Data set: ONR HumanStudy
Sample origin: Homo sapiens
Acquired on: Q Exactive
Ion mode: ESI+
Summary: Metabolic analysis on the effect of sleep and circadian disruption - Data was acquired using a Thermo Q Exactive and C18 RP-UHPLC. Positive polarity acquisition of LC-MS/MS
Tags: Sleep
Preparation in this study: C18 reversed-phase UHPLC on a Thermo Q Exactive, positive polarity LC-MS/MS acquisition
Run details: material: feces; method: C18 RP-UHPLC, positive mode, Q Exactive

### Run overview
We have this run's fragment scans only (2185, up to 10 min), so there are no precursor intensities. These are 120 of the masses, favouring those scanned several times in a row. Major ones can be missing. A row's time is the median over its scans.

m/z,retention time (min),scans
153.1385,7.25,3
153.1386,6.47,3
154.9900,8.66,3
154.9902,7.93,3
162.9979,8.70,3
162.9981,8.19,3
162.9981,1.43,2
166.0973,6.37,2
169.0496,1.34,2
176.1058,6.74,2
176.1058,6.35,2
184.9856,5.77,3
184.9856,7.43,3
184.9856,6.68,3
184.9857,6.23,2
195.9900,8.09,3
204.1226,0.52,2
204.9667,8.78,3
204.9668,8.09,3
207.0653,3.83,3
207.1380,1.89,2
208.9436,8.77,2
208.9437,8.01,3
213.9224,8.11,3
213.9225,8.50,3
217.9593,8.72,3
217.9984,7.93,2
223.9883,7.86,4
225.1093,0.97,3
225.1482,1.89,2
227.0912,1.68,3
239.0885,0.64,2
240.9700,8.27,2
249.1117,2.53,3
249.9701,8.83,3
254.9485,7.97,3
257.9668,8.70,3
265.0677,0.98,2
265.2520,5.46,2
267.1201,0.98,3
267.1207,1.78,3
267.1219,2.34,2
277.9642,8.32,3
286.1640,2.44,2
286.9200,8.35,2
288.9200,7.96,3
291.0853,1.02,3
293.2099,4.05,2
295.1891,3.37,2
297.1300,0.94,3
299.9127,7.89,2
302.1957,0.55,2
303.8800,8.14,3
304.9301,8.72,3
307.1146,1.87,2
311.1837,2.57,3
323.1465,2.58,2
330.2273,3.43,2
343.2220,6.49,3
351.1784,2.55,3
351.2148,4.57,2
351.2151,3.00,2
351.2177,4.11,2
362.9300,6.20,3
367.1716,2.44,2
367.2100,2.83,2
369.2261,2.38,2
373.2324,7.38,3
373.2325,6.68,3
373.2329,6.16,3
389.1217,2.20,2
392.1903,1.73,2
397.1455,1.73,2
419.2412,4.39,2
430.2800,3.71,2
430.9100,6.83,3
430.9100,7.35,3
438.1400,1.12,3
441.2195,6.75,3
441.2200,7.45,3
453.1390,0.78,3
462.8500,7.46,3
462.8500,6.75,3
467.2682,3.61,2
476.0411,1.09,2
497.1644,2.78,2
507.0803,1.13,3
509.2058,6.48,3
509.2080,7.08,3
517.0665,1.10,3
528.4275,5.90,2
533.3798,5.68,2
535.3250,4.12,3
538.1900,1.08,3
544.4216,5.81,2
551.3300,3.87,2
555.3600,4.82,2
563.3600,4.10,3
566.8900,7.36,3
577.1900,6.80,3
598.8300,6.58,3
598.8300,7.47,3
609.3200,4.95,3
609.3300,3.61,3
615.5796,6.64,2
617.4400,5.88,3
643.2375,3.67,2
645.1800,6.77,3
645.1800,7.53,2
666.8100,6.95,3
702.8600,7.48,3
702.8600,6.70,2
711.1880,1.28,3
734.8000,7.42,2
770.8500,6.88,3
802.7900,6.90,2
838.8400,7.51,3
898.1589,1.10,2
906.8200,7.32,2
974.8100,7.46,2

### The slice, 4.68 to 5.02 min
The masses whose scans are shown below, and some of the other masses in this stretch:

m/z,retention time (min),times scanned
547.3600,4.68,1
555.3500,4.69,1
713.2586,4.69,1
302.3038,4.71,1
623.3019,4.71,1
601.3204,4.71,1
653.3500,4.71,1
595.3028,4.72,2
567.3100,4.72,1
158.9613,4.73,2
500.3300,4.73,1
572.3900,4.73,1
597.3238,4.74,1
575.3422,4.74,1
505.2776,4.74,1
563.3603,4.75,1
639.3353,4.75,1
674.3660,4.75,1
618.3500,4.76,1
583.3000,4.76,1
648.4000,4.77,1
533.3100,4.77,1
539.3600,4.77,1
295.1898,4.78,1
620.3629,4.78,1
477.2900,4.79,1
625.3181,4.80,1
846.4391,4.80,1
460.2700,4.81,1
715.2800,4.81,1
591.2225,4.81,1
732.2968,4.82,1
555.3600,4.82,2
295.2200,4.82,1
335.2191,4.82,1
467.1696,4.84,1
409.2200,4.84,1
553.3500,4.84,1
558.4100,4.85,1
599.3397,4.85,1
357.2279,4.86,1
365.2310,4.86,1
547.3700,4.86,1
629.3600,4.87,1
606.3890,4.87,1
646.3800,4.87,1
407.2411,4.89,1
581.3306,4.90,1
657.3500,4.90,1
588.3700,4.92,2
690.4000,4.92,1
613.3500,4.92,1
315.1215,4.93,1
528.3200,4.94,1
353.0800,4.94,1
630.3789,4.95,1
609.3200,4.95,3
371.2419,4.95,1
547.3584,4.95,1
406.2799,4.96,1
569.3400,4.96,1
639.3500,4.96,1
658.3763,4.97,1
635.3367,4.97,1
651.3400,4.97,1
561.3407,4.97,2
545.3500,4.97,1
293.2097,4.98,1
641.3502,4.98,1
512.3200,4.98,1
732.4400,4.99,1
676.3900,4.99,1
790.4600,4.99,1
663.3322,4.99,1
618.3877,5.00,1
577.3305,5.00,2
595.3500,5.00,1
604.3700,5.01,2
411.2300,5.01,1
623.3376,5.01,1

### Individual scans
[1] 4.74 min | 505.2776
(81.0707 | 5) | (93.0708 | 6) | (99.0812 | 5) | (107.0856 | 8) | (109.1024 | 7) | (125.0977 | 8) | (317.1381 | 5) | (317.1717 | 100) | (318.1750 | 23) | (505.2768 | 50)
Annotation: Assigned ions: 317.1717 C17H26NaO4+, 317.1381 C16H22NaO5+, 109.1024 C8H13+, 107.0856 C8H11+, 93.0708 C7H9+, 81.0707 C6H9+. C26H42NaO8+; most likely C26H42O8 as [M+Na]+. No structure assigned. Estimated probability 0.94.

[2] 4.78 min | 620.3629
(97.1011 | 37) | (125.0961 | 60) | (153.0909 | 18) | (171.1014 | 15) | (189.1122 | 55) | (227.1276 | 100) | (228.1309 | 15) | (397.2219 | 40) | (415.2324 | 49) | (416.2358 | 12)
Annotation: Assigned product ions: 227.1276 C12H19O4+, 189.1122 C9H17O4+. Tentative composition C30H54NO12+.

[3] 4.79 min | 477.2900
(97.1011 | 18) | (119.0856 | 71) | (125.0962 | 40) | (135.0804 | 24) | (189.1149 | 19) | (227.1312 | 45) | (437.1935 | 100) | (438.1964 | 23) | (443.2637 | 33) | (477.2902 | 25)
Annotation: Fragments with one fitting formula: 119.0856 C9H11+, 97.1011 C7H13+. No formula scored well. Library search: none.

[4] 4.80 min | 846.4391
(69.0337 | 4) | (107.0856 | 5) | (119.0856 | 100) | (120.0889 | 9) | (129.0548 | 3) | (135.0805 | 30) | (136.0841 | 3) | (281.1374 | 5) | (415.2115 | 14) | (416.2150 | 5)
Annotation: Tentative composition C48H64NO12+. Another ion of the same compound would help confirm this. Estimated probability 0.64.

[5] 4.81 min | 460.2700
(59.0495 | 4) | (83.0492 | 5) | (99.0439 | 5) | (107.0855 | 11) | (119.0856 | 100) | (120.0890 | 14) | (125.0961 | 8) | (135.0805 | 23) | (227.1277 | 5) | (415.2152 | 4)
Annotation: C26H38NO6+; most likely C26H34O6 as [M+NH4]+. No structure assigned. A better scan would help confirm this. Estimated probability 0.72.

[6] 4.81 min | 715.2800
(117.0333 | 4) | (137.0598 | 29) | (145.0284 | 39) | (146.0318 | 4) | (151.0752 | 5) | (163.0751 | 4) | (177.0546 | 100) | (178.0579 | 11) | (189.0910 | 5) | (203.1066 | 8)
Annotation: Assigned product ions: 177.0546 C10H9O3+, 145.0284 C9H5O2+, 137.0598 C8H9O2+. Tentative composition C40H43O12+. Estimated probability 0.88.

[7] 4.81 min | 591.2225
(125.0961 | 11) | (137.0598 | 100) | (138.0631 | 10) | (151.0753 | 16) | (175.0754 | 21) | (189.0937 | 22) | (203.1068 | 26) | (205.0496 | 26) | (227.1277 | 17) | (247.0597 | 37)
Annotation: No formula scored well. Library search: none.

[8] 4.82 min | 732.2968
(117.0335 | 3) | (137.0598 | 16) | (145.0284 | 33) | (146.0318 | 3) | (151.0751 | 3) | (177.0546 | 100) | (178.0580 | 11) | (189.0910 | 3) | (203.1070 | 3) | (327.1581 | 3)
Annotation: Peaks explained: 177.0546 C10H9O3+, 145.0284 C9H5O2+, 137.0598 C8H9O2+. Tentatively COc1cc(C=CC(=O)OCC(Cc2ccc(O)c(OC)c2)C(COC(=O)C=Cc2ccc(O)c(OC)c2)Cc2ccc(O)c(OC)c2)ccc1O (C40H42O12, [M+NH4]+). Estimated probability 0.65. Likely class: Dibenzylbutane lignans.
Structure candidates for C40H42O12 [M+NH4]+, most likely first:
  0.65 COc1cc(C=CC(=O)OCC(Cc2ccc(O)c(OC)c2)C(COC(=O)C=Cc2ccc(O)c(OC)c2)Cc2ccc(O)c(OC)c2)ccc1O
  0.07 COc1ccc(C=CC(=O)OCC(Cc2ccc(O)c(OC)c2)C(COC(=O)C=Cc2ccc(O)c(OC)c2)Cc2ccc(O)c(OC)c2)cc1O
  0.28 none of these

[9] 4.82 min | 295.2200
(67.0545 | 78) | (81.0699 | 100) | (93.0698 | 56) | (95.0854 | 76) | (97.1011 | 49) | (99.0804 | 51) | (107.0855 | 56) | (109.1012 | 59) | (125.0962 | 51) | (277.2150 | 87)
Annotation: Fragments with one fitting formula: 109.1012 C8H13+, 95.0854 C7H11+, 93.0698 C7H9+, 81.0699 C6H9+, 67.0545 C5H7+. No formula scored well. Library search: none.

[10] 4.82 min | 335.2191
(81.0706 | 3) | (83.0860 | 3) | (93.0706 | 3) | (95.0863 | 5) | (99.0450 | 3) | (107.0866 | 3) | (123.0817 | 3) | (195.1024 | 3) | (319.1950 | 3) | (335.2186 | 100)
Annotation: Fragment formulas: 107.0866 C8H11+, 99.0450 C5H7O2+, 95.0863 C7H11+, 93.0706 C7H9+, 83.0860 C6H11+, 81.0706 C6H9+. Tentative composition C20H31O4+. Estimated probability 0.59.

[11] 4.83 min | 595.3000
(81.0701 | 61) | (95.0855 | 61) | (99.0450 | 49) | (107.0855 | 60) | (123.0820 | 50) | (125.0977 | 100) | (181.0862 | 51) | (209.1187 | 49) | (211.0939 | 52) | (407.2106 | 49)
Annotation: Fragments with one fitting formula: 107.0855 C8H11+, 99.0450 C5H7O2+, 95.0855 C7H11+, 81.0701 C6H9+. No formula scored well. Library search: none.

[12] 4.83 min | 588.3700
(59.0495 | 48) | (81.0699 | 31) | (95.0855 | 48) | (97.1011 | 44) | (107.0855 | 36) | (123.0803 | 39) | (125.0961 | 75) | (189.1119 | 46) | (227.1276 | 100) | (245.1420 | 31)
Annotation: Tentative composition C30H54NO10+. A better scan would help confirm this. Estimated probability 0.85.

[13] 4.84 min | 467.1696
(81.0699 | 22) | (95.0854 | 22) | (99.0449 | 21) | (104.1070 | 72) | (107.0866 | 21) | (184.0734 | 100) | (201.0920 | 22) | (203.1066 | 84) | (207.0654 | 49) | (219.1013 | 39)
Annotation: Fragments with one fitting formula: 107.0866 C8H11+, 104.1070 C5H14NO+, 95.0854 C7H11+, 81.0699 C6H9+. No formula scored well. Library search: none.

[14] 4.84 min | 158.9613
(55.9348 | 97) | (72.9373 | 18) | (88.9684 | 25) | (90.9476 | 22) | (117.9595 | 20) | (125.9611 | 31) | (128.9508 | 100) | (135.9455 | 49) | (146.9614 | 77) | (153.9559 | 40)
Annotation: Likely inorganic or metal-containing ion. Estimated probability 0.80.

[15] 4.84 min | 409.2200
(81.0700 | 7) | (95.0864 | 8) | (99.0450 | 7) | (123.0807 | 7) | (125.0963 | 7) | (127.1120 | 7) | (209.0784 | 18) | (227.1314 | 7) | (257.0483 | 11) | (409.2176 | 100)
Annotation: C20H34NaO7+; most likely C20H34O7 as [M+Na]+. No structure assigned. Another ion of the same compound would help confirm this. Estimated probability 0.89.

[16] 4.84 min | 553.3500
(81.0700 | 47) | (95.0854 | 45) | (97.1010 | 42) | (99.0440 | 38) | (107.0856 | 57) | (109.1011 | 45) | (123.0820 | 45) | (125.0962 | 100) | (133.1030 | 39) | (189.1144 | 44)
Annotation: Fragments with one fitting formula: 109.1011 C8H13+, 107.0856 C8H11+, 97.1010 C7H13+, 95.0854 C7H11+, 81.0700 C6H9+. No formula scored well. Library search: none.

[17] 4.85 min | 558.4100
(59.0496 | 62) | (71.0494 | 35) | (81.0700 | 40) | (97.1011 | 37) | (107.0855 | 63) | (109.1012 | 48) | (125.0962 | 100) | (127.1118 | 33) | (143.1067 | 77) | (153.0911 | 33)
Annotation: Fragments with one fitting formula: 109.1012 C8H13+, 107.0855 C8H11+, 97.1011 C7H13+, 81.0700 C6H9+, 59.0496 C3H7O+. Candidate ion formulas, none certain: C34H56NO5+, score 0.13. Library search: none.

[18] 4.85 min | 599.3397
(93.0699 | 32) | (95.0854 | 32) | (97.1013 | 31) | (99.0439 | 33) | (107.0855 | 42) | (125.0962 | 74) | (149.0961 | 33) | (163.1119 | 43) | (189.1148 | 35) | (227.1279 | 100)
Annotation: Fragments with one fitting formula: 107.0855 C8H11+, 97.1013 C7H13+, 95.0854 C7H11+, 93.0699 C7H9+. No formula scored well. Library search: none.

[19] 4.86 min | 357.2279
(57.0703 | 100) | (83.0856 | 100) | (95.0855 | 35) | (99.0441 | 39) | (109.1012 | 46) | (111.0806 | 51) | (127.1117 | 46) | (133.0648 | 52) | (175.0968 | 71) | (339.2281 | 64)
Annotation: Composition C19H33O6+; not identified further. Another ion of the same compound would help confirm this. Estimated probability 0.95.

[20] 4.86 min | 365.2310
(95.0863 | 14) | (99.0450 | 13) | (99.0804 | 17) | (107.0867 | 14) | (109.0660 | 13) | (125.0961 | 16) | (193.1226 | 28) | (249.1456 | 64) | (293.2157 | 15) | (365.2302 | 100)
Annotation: Tentative composition C21H33O5+. A better scan would help confirm this. Estimated probability 0.74.

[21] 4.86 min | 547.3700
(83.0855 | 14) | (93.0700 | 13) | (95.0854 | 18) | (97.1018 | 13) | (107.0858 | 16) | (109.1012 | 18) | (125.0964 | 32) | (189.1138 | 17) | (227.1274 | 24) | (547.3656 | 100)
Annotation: Fragments with one fitting formula: 109.1012 C8H13+, 107.0858 C8H11+, 95.0854 C7H11+, 93.0700 C7H9+, 83.0855 C6H11+. No formula scored well. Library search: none.

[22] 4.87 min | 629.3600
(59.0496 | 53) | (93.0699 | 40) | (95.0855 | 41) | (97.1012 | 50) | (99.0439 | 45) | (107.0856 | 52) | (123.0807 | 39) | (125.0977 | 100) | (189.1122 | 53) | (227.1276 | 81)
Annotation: Fragments with one fitting formula: 107.0856 C8H11+, 97.1012 C7H13+, 95.0855 C7H11+, 93.0699 C7H9+, 59.0496 C3H7O+. No formula scored well. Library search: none.

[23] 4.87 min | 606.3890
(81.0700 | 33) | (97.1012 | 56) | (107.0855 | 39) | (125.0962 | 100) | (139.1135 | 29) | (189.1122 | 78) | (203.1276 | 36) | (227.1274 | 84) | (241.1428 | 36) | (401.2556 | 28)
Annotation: Fragment formulas: 227.1274 C12H19O4+, 189.1122 C9H17O4+, 97.1012 C7H13+. Tentative composition C30H56NO11+.

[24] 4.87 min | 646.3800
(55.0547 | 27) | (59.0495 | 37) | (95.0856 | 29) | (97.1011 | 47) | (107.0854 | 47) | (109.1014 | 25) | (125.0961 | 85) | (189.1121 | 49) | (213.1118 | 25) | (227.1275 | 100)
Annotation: Fragments with one fitting formula: 107.0854 C8H11+, 97.1011 C7H13+, 95.0856 C7H11+, 59.0495 C3H7O+, 55.0547 C4H7+. Candidate ion formulas, none certain: C32H56NO12+, score 0.13. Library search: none.

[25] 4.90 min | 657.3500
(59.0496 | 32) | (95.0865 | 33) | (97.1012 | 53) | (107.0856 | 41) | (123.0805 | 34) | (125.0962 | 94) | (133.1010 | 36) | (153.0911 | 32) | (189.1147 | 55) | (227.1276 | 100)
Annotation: C33H53O13+; most likely C33H52O13 as [M+H]+. No structure assigned. A better scan would help confirm this. Estimated probability 0.83.

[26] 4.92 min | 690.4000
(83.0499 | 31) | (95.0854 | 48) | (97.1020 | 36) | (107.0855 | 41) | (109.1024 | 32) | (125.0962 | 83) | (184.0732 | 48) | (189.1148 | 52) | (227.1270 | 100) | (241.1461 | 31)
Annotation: Fragments with one fitting formula: 109.1024 C8H13+, 107.0855 C8H11+, 97.1020 C7H13+, 95.0854 C7H11+. No formula scored well. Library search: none.

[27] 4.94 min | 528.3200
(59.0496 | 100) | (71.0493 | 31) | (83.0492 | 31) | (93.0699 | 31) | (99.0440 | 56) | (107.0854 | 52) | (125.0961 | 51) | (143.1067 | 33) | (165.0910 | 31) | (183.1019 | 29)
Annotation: Fragments with one fitting formula: 107.0854 C8H11+, 93.0699 C7H9+, 59.0496 C3H7O+. No formula scored well. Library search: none.

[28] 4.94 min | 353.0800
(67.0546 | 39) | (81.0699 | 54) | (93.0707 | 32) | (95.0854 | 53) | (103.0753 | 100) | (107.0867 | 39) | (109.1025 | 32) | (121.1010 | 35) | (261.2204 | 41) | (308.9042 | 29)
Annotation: Tentative composition C15H17N2O6S+. This spectrum alone may not be enough to confirm it. Estimated probability 0.57.

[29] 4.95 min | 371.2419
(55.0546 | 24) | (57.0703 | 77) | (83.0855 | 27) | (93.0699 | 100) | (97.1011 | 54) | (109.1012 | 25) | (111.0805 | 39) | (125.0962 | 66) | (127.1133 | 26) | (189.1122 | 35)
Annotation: Peaks explained: 111.0805 C7H11O+, 97.1011 C7H13+, 93.0699 C7H9+, 57.0703 C4H9+. Tentative composition C20H35O6+. Estimated probability 0.88.

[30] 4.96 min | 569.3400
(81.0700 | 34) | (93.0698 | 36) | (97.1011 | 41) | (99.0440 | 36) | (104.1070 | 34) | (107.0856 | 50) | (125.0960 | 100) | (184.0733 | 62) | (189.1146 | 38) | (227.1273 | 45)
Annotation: Fragments with one fitting formula: 107.0856 C8H11+, 104.1070 C5H14NO+, 97.1011 C7H13+, 93.0698 C7H9+, 81.0700 C6H9+. No formula scored well. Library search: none.

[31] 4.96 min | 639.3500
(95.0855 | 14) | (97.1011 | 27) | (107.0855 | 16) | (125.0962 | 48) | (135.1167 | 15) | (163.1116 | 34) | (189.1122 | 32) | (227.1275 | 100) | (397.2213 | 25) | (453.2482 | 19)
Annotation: Fragments with one fitting formula: 135.1167 C10H15+, 107.0855 C8H11+, 97.1011 C7H13+, 95.0855 C7H11+. Candidate ion formulas, none certain: C37H51O9+, score 0.16. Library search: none.

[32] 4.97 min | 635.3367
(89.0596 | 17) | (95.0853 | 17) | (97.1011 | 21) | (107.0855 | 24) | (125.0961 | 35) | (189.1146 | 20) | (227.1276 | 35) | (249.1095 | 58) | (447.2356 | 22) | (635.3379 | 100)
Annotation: Tentative composition C32H52NaO11+. Another ion of the same compound would help confirm this. Estimated probability 0.77.

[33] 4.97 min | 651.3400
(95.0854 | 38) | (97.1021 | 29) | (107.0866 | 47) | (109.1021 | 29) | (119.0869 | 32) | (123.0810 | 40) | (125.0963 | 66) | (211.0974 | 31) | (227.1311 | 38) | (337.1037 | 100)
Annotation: Tentative composition C34H51O12+. This spectrum alone may not be enough to confirm it. Estimated probability 0.71.

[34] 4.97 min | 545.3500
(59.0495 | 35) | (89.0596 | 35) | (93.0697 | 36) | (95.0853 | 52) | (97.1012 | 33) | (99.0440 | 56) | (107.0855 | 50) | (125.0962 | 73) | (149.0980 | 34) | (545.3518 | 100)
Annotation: Assigned ions: 107.0855 C8H11+, 99.0440 C5H7O2+, 97.1012 C7H13+, 95.0853 C7H11+, 93.0697 C7H9+, 59.0495 C3H7O+. Tentative composition C32H49O7+. Estimated probability 0.81.

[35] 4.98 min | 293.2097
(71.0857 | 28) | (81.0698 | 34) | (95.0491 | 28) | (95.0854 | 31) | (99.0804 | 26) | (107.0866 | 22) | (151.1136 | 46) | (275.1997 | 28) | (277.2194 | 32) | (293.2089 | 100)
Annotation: Losses from the precursor: H2O to 275.1997. Fragments: 95.0854 C7H11+, 95.0491 C6H7O+, 81.0698 C6H9+, 71.0857 C5H11+. Composition C18H29O3+; not identified further. Estimated probability 0.96.

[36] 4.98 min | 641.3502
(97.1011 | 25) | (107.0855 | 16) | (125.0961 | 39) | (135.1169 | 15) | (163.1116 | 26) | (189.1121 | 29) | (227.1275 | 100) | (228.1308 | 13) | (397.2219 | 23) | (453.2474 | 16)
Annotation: Tentative composition C31H54NaO12+. Another ion of the same compound would help confirm this. Estimated probability 0.77.

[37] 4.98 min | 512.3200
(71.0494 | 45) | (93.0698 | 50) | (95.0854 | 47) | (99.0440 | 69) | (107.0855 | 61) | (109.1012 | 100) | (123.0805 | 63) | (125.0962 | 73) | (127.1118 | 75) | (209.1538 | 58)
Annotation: Fragments with one fitting formula: 109.1012 C8H13+, 107.0855 C8H11+, 95.0854 C7H11+, 93.0698 C7H9+. Candidate ion formulas, none certain: C27H46NO8+, score 0.35. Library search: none.

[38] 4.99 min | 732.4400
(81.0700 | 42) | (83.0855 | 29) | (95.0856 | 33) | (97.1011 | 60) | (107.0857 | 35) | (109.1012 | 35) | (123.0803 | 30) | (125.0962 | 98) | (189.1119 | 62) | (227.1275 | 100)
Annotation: Fragments with one fitting formula: 109.1012 C8H13+, 107.0857 C8H11+, 97.1011 C7H13+, 95.0856 C7H11+, 81.0700 C6H9+. No formula scored well. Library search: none.

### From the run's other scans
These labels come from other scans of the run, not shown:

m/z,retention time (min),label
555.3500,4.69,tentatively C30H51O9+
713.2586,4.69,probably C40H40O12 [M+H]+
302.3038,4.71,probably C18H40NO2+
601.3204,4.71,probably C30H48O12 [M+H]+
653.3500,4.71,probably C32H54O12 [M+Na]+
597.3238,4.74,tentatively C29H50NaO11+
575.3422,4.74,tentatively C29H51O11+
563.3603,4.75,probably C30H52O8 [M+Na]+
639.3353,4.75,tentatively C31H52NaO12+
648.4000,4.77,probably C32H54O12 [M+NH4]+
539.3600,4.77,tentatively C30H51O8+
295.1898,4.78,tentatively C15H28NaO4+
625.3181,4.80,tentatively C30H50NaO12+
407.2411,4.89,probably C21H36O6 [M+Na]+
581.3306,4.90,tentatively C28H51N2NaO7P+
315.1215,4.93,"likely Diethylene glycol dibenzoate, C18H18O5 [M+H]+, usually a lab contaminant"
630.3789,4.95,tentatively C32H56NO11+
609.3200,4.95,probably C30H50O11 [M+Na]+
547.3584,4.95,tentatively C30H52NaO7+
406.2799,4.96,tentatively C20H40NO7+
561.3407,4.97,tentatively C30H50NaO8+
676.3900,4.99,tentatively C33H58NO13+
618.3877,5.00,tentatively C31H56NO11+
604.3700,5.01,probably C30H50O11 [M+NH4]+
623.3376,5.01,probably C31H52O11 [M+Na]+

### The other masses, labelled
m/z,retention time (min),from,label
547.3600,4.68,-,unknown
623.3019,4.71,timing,probably [M+Na]+ of the molecule that gives 601.3204 (C30H48O12)
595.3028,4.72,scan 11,unknown
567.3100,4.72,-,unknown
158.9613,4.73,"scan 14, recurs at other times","probably an inorganic or metal-containing ion (perhaps background, or a peak's tail)"
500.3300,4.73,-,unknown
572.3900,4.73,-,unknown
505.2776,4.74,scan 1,probably C26H42O8 [M+Na]+
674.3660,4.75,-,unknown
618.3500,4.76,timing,probably [M+NH4]+ of the molecule that gives 601.3204 (C30H48O12)
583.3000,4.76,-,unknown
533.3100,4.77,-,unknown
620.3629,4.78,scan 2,tentatively C30H54NO12+
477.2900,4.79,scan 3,unknown
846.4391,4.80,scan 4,tentatively C48H64NO12+
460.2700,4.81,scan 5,probably C26H34O6 [M+NH4]+
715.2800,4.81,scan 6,tentatively C40H43O12+
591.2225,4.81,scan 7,unknown
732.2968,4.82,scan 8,"tentatively COc1cc(C=CC(=O)OCC(Cc2ccc(O)c(OC)c2)C(COC(=O)C=Cc2ccc(O)c(OC)c2)Cc2ccc(O)c(OC)c2)ccc1O, C40H42O12 [M+NH4]+"
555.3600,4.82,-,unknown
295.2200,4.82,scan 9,unknown
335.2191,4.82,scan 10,tentatively C20H31O4+
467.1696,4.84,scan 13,unknown
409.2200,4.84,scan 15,probably C20H34O7 [M+Na]+
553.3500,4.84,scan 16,unknown
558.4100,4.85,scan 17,unknown
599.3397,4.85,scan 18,unknown
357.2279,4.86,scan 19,probably C19H33O6+
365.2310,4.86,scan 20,tentatively C21H33O5+
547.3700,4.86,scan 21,unknown
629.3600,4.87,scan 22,unknown
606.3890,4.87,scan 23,tentatively C30H56NO11+
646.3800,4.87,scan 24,unknown
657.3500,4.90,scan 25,probably C33H52O13 [M+H]+
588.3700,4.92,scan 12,tentatively C30H54NO10+
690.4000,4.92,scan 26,unknown
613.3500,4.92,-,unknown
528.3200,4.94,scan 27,unknown
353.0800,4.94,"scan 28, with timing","tentatively C15H17N2O6S+, though it may just be [M+K]+ of the molecule that gives 315.1215 (likely Diethylene glycol dibenzoate), usually a lab contaminant"
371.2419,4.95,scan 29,tentatively C20H35O6+
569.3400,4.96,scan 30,unknown
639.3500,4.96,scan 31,unknown
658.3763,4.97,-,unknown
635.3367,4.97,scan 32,tentatively C32H52NaO11+
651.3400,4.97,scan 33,tentatively C34H51O12+
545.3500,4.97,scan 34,tentatively C32H49O7+
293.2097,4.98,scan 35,C18H29O3+
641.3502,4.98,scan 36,tentatively C31H54NaO12+
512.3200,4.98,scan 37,unknown
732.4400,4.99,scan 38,unknown
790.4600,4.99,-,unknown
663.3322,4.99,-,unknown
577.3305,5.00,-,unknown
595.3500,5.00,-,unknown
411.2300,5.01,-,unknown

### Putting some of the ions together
- At 4.71 min, 3 masses probably come from one molecule, C30H48O12: 601.3204 [M+H]+, 623.3019 [M+Na]+ and 618.3500 [M+NH4]+.